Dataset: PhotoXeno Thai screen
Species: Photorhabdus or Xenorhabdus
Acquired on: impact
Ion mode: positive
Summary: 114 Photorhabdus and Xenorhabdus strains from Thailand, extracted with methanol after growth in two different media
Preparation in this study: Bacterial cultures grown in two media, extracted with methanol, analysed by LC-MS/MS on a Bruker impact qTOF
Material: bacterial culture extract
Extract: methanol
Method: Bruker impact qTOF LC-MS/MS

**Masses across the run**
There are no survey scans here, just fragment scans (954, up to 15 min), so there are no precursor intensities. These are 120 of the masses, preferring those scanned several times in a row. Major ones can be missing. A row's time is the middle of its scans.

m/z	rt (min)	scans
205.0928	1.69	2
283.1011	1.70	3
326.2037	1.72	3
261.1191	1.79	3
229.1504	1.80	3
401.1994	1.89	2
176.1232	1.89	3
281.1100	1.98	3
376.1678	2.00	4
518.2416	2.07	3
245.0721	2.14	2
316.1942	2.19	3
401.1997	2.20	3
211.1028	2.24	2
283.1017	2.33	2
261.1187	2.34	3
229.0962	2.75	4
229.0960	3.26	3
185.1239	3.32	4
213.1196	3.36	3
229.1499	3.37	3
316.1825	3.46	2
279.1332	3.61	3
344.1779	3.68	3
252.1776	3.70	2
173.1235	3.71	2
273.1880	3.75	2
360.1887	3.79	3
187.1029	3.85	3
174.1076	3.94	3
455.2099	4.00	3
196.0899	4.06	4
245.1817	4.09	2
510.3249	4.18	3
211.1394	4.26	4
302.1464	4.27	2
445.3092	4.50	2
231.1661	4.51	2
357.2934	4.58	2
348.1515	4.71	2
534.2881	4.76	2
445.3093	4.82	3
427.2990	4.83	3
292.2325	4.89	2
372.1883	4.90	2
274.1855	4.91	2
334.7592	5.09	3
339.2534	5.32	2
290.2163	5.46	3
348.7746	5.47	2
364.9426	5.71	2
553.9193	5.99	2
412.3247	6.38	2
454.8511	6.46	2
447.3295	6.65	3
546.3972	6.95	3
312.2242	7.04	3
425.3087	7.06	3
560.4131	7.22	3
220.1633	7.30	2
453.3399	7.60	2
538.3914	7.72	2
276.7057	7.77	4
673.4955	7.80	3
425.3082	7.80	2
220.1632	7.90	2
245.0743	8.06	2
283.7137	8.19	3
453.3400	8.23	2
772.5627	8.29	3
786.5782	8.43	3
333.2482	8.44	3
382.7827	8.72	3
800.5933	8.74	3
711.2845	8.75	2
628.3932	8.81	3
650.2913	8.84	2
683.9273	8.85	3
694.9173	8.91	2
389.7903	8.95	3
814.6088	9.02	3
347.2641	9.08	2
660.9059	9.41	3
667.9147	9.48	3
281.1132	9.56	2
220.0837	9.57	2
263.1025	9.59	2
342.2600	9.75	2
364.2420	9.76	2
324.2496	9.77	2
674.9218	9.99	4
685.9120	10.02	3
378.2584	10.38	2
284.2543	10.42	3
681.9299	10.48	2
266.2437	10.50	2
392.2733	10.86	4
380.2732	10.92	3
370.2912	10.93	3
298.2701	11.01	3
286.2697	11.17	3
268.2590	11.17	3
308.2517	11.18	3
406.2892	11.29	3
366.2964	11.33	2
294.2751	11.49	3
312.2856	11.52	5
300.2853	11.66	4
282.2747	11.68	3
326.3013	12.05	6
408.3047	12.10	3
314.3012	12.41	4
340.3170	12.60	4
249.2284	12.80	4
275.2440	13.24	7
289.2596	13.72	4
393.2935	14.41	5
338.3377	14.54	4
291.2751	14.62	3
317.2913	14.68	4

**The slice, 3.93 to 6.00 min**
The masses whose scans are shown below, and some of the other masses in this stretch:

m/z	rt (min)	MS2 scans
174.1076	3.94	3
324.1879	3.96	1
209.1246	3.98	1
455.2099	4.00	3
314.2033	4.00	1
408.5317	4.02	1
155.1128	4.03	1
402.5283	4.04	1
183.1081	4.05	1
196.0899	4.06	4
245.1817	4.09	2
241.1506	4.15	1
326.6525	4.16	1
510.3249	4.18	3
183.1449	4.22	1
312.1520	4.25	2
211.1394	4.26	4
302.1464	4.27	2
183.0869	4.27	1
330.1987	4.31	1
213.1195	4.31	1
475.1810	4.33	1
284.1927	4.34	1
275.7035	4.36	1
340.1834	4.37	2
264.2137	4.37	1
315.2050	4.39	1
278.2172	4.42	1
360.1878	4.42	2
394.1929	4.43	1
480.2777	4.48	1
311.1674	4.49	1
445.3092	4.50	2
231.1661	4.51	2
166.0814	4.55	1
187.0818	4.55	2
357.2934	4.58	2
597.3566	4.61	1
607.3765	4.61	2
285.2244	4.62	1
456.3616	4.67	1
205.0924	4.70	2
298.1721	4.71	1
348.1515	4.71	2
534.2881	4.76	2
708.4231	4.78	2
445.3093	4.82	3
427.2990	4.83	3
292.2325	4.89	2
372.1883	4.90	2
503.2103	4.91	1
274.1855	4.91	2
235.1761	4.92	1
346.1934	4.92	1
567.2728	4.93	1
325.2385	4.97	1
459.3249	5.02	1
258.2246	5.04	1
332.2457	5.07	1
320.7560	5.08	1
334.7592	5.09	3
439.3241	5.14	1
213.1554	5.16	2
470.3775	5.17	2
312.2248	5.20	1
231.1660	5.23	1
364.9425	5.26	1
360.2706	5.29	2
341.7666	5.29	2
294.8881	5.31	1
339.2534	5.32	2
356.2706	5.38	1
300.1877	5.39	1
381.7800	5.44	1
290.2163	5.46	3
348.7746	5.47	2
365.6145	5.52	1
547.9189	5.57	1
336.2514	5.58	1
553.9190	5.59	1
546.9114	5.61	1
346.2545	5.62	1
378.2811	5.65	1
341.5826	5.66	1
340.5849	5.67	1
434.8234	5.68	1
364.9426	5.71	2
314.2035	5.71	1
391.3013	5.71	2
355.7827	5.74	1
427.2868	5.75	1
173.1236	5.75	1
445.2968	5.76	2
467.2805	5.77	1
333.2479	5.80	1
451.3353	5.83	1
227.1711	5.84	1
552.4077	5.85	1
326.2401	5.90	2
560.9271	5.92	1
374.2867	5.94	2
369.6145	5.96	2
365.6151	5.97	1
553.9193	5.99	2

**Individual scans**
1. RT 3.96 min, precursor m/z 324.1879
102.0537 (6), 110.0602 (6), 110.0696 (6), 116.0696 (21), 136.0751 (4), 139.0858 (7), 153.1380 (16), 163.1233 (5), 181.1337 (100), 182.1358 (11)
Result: By mass alone: 116.0696 C5H10NO2+, 102.0537 C4H8NO2+.

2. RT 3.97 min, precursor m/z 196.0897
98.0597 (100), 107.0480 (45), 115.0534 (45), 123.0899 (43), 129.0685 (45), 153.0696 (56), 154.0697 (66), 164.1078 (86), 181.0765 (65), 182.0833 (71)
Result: Not annotated.

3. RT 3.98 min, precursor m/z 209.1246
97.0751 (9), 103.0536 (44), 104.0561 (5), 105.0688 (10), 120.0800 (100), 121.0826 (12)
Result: Best ion formula, uncertain: C11H17N2O2+. (p = 0.89).
Annotated peaks: m/z 97.0751 C5H9N2+ (C6H8O2 lost) | m/z 103.0536 C8H7+ (C3H10N2O2 lost) | m/z 105.0688 C8H9+ (C3H8N2O2 lost) | m/z 120.0800 C8H10N+ (C3H7NO2 lost)

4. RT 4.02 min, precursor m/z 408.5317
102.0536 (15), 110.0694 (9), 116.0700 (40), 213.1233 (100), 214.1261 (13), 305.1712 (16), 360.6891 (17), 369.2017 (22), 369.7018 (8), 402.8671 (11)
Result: By mass alone: 116.0700 C5H10NO2+, 102.0536 C4H8NO2+.

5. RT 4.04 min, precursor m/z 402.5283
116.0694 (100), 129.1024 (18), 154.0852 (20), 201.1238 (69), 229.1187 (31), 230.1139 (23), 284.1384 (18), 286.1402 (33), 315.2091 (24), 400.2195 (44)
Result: By mass alone: 116.0694 C5H10NO2+.

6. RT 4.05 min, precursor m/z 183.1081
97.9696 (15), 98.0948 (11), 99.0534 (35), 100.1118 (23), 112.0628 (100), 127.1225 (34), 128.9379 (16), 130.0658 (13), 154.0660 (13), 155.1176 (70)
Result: By mass alone: 127.1225 C7H15N2+, 100.1118 C6H14N+, 98.0948 C6H12N+.

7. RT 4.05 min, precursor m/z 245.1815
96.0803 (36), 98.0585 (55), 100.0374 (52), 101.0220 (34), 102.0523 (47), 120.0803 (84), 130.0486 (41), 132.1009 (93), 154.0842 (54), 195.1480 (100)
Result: Tentative formulas, best first: C12H25N2O3+, score 0.24.

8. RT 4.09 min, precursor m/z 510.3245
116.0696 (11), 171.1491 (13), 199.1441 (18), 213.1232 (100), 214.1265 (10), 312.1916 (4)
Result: [M+H]+ of C25H43N5O6; probably CC(C)C(N)C(=O)NC(C(=O)NC(C(=O)N1CCCC1C(=O)N1CCCC1C(=O)O)C(C)C)C(C)C or a near isomer. (p = 0.78). Likely class: Polypeptides.
Annotated peaks: m/z 116.0696 C5H10NO2+ | m/z 171.1491 C9H19N2O+ | m/z 199.1441 C10H19N2O2+ | m/z 213.1232 C10H17N2O3+ | m/z 312.1916 C15H26N3O4+ (C10H18N2O2 lost)

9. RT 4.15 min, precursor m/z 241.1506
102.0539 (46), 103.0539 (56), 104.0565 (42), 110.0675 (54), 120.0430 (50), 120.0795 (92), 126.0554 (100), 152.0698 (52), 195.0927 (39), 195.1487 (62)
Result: Tentative formulas, best first: C12H21N2O3+, score 0.43. By mass alone: 102.0539 C4H8NO2+.

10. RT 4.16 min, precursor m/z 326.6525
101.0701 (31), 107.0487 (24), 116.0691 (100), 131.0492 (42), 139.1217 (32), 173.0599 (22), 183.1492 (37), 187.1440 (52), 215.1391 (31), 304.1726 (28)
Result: By mass alone: 116.0691 C5H10NO2+, 101.0701 C4H9N2O+.

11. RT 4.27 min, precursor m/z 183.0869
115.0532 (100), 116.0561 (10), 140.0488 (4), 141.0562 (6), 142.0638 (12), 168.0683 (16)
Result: Tentative formulas, best first: C5H16N2O3P+, score 0.11.

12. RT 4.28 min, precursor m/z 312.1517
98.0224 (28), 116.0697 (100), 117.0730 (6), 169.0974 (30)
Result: Ion C14H22N3O5+, likely [M+H]+ of C14H21N3O5; structure open. (p = 0.74).
Annotated peaks: m/z 98.0224 C4H4NO2+ | m/z 116.0697 C5H10NO2+ (C9H12N2O3 lost) | m/z 169.0974 C8H13N2O2+ (C6H9NO3 lost)

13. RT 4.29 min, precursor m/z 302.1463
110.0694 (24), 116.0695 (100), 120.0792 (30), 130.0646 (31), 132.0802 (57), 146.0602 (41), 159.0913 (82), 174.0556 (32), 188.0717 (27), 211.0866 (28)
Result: [M+H]+ of C16H19N3O3; a weak lead is trp-pro, NC(Cc1c[nH]c2ccccc12)C(=O)N1CCCC1C(=O)O or something close to it. A better scan would help confirm this. (p = 0.67).
Annotated peaks: m/z 110.0694 C5H8N3+ (C11H12O3 lost) | m/z 116.0695 C5H10NO2+ (C11H10N2O lost) | m/z 120.0792 C8H10N+ (C8H10N2O3 lost) | m/z 130.0646 C9H8N+ (C7H12N2O3 lost) | m/z 132.0802 C9H10N+ (C7H10N2O3 lost) | m/z 146.0602 C9H8NO+ (C7H12N2O2 lost) | m/z 159.0913 C10H11N2+ (C6H9NO3 lost) | m/z 174.0556 C10H8NO2+ (C6H12N2O lost) | m/z 188.0717 C11H10NO2+ (C5H10N2O lost) | m/z 211.0866 C13H11N2O+ (C3H9NO2 lost)

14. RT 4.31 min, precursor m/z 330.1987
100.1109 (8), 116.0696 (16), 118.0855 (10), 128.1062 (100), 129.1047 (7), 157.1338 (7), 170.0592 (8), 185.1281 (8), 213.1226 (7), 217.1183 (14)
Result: Best ion formula, uncertain: C15H28N3O5+. (p = 0.56).
Annotated peaks: m/z 100.1109 C6H14N+ | m/z 116.0696 C5H10NO2+ | m/z 118.0855 C5H12NO2+ | m/z 128.1062 C7H14NO+ | m/z 157.1338 C8H17N2O+ (C7H11NO4 lost) | m/z 170.0592 C11H8NO+ | m/z 185.1281 C9H17N2O2+ (C6H11NO3 lost) | m/z 213.1226 C10H17N2O3+ (C5H11NO2 lost) | m/z 217.1183 C9H17N2O4+ (C6H11NO lost)

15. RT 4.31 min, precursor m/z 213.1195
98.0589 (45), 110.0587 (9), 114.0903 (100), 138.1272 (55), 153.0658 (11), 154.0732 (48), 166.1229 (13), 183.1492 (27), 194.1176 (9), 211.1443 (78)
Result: Ion C10H17N2O3+, likely [M+H]+ of C10H16N2O3; structure open. (p = 0.74).
Annotated peaks: m/z 98.0589 C5H8NO+ (C5H9NO2 lost) | m/z 110.0587 C6H8NO+ (C4H9NO2 lost) | m/z 114.0903 C6H12NO+ (C4H5NO2 lost) | m/z 138.1272 C9H16N+ (CHNO3 lost) | m/z 153.0658 C7H9N2O2+ (C3H8O lost)

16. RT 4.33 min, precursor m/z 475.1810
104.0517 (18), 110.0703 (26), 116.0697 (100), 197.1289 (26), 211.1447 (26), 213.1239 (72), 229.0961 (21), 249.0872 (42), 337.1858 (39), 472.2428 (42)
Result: By mass alone: 116.0697 C5H10NO2+.

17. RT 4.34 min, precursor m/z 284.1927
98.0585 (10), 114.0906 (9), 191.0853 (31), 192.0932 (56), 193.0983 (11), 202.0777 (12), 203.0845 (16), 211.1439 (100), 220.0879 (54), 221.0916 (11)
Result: No confident match or formula.

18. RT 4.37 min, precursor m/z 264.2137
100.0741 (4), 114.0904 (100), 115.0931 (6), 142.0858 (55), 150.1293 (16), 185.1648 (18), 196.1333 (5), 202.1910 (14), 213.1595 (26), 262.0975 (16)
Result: Tentative formulas, best first: C13H30NO4+, score 0.16.

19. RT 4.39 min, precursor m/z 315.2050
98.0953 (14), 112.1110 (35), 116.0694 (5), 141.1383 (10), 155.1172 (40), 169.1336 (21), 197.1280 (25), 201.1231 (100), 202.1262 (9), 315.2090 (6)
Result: Best ion formula, uncertain: C15H28N3O4+. The selected precursor is its M+1 isotope peak. (p = 0.87)

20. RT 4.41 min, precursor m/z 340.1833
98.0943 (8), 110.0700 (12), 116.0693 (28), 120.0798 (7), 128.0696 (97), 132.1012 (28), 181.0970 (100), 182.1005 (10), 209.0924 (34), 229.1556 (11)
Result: Ion C16H26N3O5+, likely [M+H]+ of C16H25N3O5; structure open. A better scan would help confirm this. (p = 0.83).
Annotated peaks: m/z 98.0943 C6H12N+ | m/z 110.0700 C5H8N3+ | m/z 116.0693 C5H10NO2+ | m/z 120.0798 C8H10N+ | m/z 128.0696 C6H10NO2+ | m/z 132.1012 C6H14NO2+ | m/z 181.0970 C9H13N2O2+ (C7H13NO3 lost)

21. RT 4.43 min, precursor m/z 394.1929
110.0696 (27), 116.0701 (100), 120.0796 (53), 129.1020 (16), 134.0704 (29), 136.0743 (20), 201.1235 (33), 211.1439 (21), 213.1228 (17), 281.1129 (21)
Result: Best ion formula, uncertain: C17H29N3NaO6+. This ion alone may not settle the call. (p = 0.69).
Annotated peaks: m/z 116.0701 C5H10NO2+ | m/z 120.0796 C8H10N+ | m/z 134.0704 C7H8N3+

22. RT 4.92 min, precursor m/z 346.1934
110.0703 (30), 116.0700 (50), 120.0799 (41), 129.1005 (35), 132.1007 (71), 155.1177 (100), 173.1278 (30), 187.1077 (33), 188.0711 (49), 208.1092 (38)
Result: By mass alone: 116.0700 C5H10NO2+.

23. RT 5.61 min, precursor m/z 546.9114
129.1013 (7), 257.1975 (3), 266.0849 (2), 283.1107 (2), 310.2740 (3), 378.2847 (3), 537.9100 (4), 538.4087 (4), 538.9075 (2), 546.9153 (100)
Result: No annotation.

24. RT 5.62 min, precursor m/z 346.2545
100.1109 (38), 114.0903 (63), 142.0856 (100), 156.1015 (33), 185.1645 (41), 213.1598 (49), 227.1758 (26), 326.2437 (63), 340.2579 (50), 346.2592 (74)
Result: By mass alone: 100.1109 C6H14N+.

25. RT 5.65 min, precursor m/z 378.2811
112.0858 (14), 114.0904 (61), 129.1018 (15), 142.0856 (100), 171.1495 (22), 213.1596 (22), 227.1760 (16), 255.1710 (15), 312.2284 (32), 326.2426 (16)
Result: Tentative formulas, best first: C19H40NO6+, score 0.23.

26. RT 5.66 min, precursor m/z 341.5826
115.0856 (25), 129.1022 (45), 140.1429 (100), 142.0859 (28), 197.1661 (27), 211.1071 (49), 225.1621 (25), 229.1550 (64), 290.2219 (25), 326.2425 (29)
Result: By mass alone: 140.1429 C9H18N+, 115.0856 C5H11N2O+.

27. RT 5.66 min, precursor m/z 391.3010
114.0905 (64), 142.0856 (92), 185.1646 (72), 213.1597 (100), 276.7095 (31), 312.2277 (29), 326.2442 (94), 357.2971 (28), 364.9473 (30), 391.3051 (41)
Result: No annotation.

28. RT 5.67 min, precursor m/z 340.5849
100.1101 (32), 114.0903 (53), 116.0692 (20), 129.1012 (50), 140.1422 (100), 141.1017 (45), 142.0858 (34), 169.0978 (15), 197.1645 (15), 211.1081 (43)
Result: By mass alone: 140.1422 C9H18N+, 116.0692 C5H10NO2+, 100.1101 C6H14N+.

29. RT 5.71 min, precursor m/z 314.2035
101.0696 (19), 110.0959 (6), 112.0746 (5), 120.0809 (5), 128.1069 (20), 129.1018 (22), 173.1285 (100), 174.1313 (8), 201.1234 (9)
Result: Best ion formula, uncertain: C15H28N3O4+. The call may need more than this one scan. (p = 0.59).
Annotated peaks: m/z 101.0696 C4H9N2O+ | m/z 110.0959 C7H12N+ | m/z 112.0746 C6H10NO+ | m/z 120.0809 C8H10N+ (C7H18N2O4 lost) | m/z 128.1069 C7H14NO+ (C8H14N2O3 lost) | m/z 173.1285 C8H17N2O2+ (C7H11NO2 lost) | m/z 201.1234 C9H17N2O3+ (C6H11NO lost)

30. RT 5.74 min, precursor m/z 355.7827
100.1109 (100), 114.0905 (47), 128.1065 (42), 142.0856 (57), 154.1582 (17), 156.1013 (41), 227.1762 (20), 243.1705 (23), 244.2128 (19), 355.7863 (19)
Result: By mass alone: 154.1582 C10H20N+, 100.1109 C6H14N+.

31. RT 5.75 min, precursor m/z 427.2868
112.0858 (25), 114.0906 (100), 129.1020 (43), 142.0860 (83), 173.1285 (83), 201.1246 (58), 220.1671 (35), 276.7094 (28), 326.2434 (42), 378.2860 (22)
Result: Best ion formula, uncertain: C21H39N4O5+. This ion alone may not settle the call. (p = 0.89).
Annotated peaks: m/z 112.0858 C5H10N3+ | m/z 114.0906 C6H12NO+ | m/z 142.0860 C7H12NO2+ | m/z 173.1285 C8H17N2O2+ | m/z 220.1671 C14H22NO+ | m/z 326.2434 C17H32N3O3+ (C4H7NO2 lost)

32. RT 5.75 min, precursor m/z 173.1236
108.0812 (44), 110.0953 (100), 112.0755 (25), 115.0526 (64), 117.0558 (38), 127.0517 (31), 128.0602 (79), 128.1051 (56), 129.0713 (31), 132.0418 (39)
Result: No annotation.

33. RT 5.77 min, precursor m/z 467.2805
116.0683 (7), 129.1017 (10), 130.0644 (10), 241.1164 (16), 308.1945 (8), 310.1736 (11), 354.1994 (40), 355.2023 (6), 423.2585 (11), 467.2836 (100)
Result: Ion C21H40N4NaO6+, likely [M+Na]+ of C21H40N4O6; structure open. This ion alone may not settle the call. (p = 0.80).
Annotated peaks: m/z 130.0644 C9H8N+ | m/z 467.2836 C21H40N4NaO6+ (precursor)

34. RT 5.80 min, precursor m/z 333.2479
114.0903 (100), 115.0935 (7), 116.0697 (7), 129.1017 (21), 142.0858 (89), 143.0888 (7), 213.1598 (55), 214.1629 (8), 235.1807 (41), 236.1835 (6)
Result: Tentative formulas, best first: C15H33N4O4+, score 0.16. By mass alone: 116.0697 C5H10NO2+.

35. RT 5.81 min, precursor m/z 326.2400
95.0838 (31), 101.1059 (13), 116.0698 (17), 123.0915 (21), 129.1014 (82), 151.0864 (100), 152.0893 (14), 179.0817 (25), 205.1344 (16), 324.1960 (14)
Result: By mass alone: 123.0915 C7H11N2+, 116.0698 C5H10NO2+, 101.1059 C5H13N2+.

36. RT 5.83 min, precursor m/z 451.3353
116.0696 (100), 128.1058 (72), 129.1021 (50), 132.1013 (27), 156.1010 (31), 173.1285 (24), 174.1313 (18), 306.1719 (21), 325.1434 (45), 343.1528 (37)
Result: By mass alone: 116.0696 C5H10NO2+.

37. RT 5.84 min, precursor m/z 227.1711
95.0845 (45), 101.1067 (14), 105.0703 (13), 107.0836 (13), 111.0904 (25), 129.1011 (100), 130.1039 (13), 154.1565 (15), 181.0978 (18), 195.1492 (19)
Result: Best ion formula, uncertain: C12H23N2O2+. A better scan would help confirm this. (p = 0.74).
Annotated peaks: m/z 95.0845 C7H11+ (C5H12N2O2 lost) | m/z 101.1067 C5H13N2+ (C7H10O2 lost) | m/z 105.0703 C8H9+ | m/z 107.0836 C8H11+ (C4H12N2O2 lost) | m/z 111.0904 C6H11N2+ (C6H12O2 lost) | m/z 154.1565 C10H20N+ (C2H3NO2 lost) | m/z 195.1492 C11H19N2O+ (CH4O lost)
Structure candidates for C12H22N2O2 [M+H]+, most likely first: Cyclo(L-leucyl-leucyl), CC(C)CC1NC(=O)C(CC(C)C)NC1=O: 31% | Cyclo-(Leu-Ile), CCC(C)C1N=C(O)C(CC(C)C)N=C1O: 4% | cyclo(L-isoleucyl-isoleucyl), CCC(C)C1NC(=O)C(C(C)CC)NC1=O: 3% | not listed: 62%

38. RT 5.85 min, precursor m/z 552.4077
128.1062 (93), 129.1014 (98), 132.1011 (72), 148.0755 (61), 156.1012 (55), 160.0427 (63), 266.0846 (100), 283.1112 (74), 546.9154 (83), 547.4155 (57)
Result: Unassigned.

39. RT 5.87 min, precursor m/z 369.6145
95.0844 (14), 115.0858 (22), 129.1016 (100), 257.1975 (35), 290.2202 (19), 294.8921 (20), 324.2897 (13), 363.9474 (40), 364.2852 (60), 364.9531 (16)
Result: By mass alone: 115.0858 C5H11N2O+.

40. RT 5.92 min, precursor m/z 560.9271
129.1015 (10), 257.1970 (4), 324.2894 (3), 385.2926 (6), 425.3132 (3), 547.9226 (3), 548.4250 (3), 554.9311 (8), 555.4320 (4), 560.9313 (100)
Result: Not annotated.

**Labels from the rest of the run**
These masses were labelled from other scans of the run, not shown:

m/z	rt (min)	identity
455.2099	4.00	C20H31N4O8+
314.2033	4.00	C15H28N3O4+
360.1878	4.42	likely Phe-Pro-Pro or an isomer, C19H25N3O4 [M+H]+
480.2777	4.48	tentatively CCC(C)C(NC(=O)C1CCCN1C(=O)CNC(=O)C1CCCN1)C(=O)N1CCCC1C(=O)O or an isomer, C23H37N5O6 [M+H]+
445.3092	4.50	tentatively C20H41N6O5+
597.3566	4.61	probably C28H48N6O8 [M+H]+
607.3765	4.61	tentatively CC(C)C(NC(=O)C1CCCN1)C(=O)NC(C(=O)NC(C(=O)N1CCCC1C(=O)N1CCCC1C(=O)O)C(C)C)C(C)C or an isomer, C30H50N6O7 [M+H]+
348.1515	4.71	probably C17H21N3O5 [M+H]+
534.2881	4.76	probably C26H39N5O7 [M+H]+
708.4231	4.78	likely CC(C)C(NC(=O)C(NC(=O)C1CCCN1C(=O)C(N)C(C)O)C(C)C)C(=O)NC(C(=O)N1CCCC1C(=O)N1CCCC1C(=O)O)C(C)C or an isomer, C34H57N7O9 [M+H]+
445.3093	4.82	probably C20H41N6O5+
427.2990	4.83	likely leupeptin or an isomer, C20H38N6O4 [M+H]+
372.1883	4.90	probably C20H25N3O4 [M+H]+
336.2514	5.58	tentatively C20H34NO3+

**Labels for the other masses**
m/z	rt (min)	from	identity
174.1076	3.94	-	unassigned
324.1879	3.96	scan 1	unassigned
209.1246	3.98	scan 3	tentatively C11H17N2O2+
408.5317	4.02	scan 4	unassigned
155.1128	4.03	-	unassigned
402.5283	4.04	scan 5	unassigned
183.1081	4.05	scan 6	unassigned
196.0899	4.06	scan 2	unassigned
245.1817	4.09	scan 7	unassigned
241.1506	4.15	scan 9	unassigned
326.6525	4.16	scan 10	unassigned
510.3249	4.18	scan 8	likely CC(C)C(N)C(=O)NC(C(=O)NC(C(=O)N1CCCC1C(=O)N1CCCC1C(=O)O)C(C)C)C(C)C or an isomer, C25H43N5O6 [M+H]+
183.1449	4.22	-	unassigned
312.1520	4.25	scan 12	probably C14H21N3O5 [M+H]+
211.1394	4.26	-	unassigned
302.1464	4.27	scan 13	tentatively trp-pro or an isomer, C16H19N3O3 [M+H]+
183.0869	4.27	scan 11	unassigned
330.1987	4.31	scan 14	tentatively C15H28N3O5+
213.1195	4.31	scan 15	probably C10H16N2O3 [M+H]+
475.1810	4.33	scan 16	unassigned
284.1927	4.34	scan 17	unassigned
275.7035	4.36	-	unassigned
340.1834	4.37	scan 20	probably C16H25N3O5 [M+H]+
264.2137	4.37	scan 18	unassigned
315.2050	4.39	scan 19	perhaps an isotope peak of C15H28N3O4+
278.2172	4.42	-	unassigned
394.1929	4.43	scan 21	tentatively C17H29N3NaO6+
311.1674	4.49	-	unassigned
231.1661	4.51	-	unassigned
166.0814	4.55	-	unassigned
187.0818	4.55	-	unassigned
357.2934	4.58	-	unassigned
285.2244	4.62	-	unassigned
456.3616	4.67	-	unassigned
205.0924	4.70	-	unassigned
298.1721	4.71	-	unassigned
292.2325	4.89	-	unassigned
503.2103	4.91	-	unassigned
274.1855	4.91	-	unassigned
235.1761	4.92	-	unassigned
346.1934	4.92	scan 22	unassigned
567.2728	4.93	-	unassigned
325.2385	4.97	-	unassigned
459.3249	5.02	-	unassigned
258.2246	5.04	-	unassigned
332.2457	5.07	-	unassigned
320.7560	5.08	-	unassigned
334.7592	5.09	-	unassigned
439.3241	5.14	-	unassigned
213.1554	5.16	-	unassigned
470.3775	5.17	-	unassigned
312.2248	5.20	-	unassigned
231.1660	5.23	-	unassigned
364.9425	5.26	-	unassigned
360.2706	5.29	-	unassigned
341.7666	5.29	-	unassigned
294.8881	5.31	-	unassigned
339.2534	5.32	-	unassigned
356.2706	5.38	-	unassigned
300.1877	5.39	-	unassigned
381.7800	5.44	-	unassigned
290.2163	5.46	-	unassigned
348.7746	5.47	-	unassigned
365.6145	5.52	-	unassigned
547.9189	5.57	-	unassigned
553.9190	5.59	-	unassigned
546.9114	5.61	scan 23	unassigned
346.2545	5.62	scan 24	unassigned
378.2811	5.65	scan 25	unassigned
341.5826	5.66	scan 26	unassigned
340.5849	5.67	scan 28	unassigned
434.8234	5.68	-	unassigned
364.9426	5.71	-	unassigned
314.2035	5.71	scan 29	tentatively C15H28N3O4+
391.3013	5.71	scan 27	unassigned
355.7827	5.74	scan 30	unassigned
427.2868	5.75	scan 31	tentatively C21H39N4O5+
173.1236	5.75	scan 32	unassigned
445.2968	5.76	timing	probably [M+H]+ of the molecule that gives 467.2805 (C21H40N4O6)
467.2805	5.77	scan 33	probably C21H40N4O6 [M+Na]+
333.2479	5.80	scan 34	unassigned
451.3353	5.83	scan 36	unassigned
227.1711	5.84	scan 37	tentatively C12H23N2O2+
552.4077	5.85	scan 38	unassigned
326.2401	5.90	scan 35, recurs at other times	unassigned (perhaps background, or a peak's tail)
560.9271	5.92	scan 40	unassigned
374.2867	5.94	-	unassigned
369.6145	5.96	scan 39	unassigned
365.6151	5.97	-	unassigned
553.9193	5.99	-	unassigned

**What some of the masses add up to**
- At 5.77 min, 2 masses probably come from one molecule, C21H40N4O6: 467.2805 [M+Na]+ and 445.2968 [M+H]+.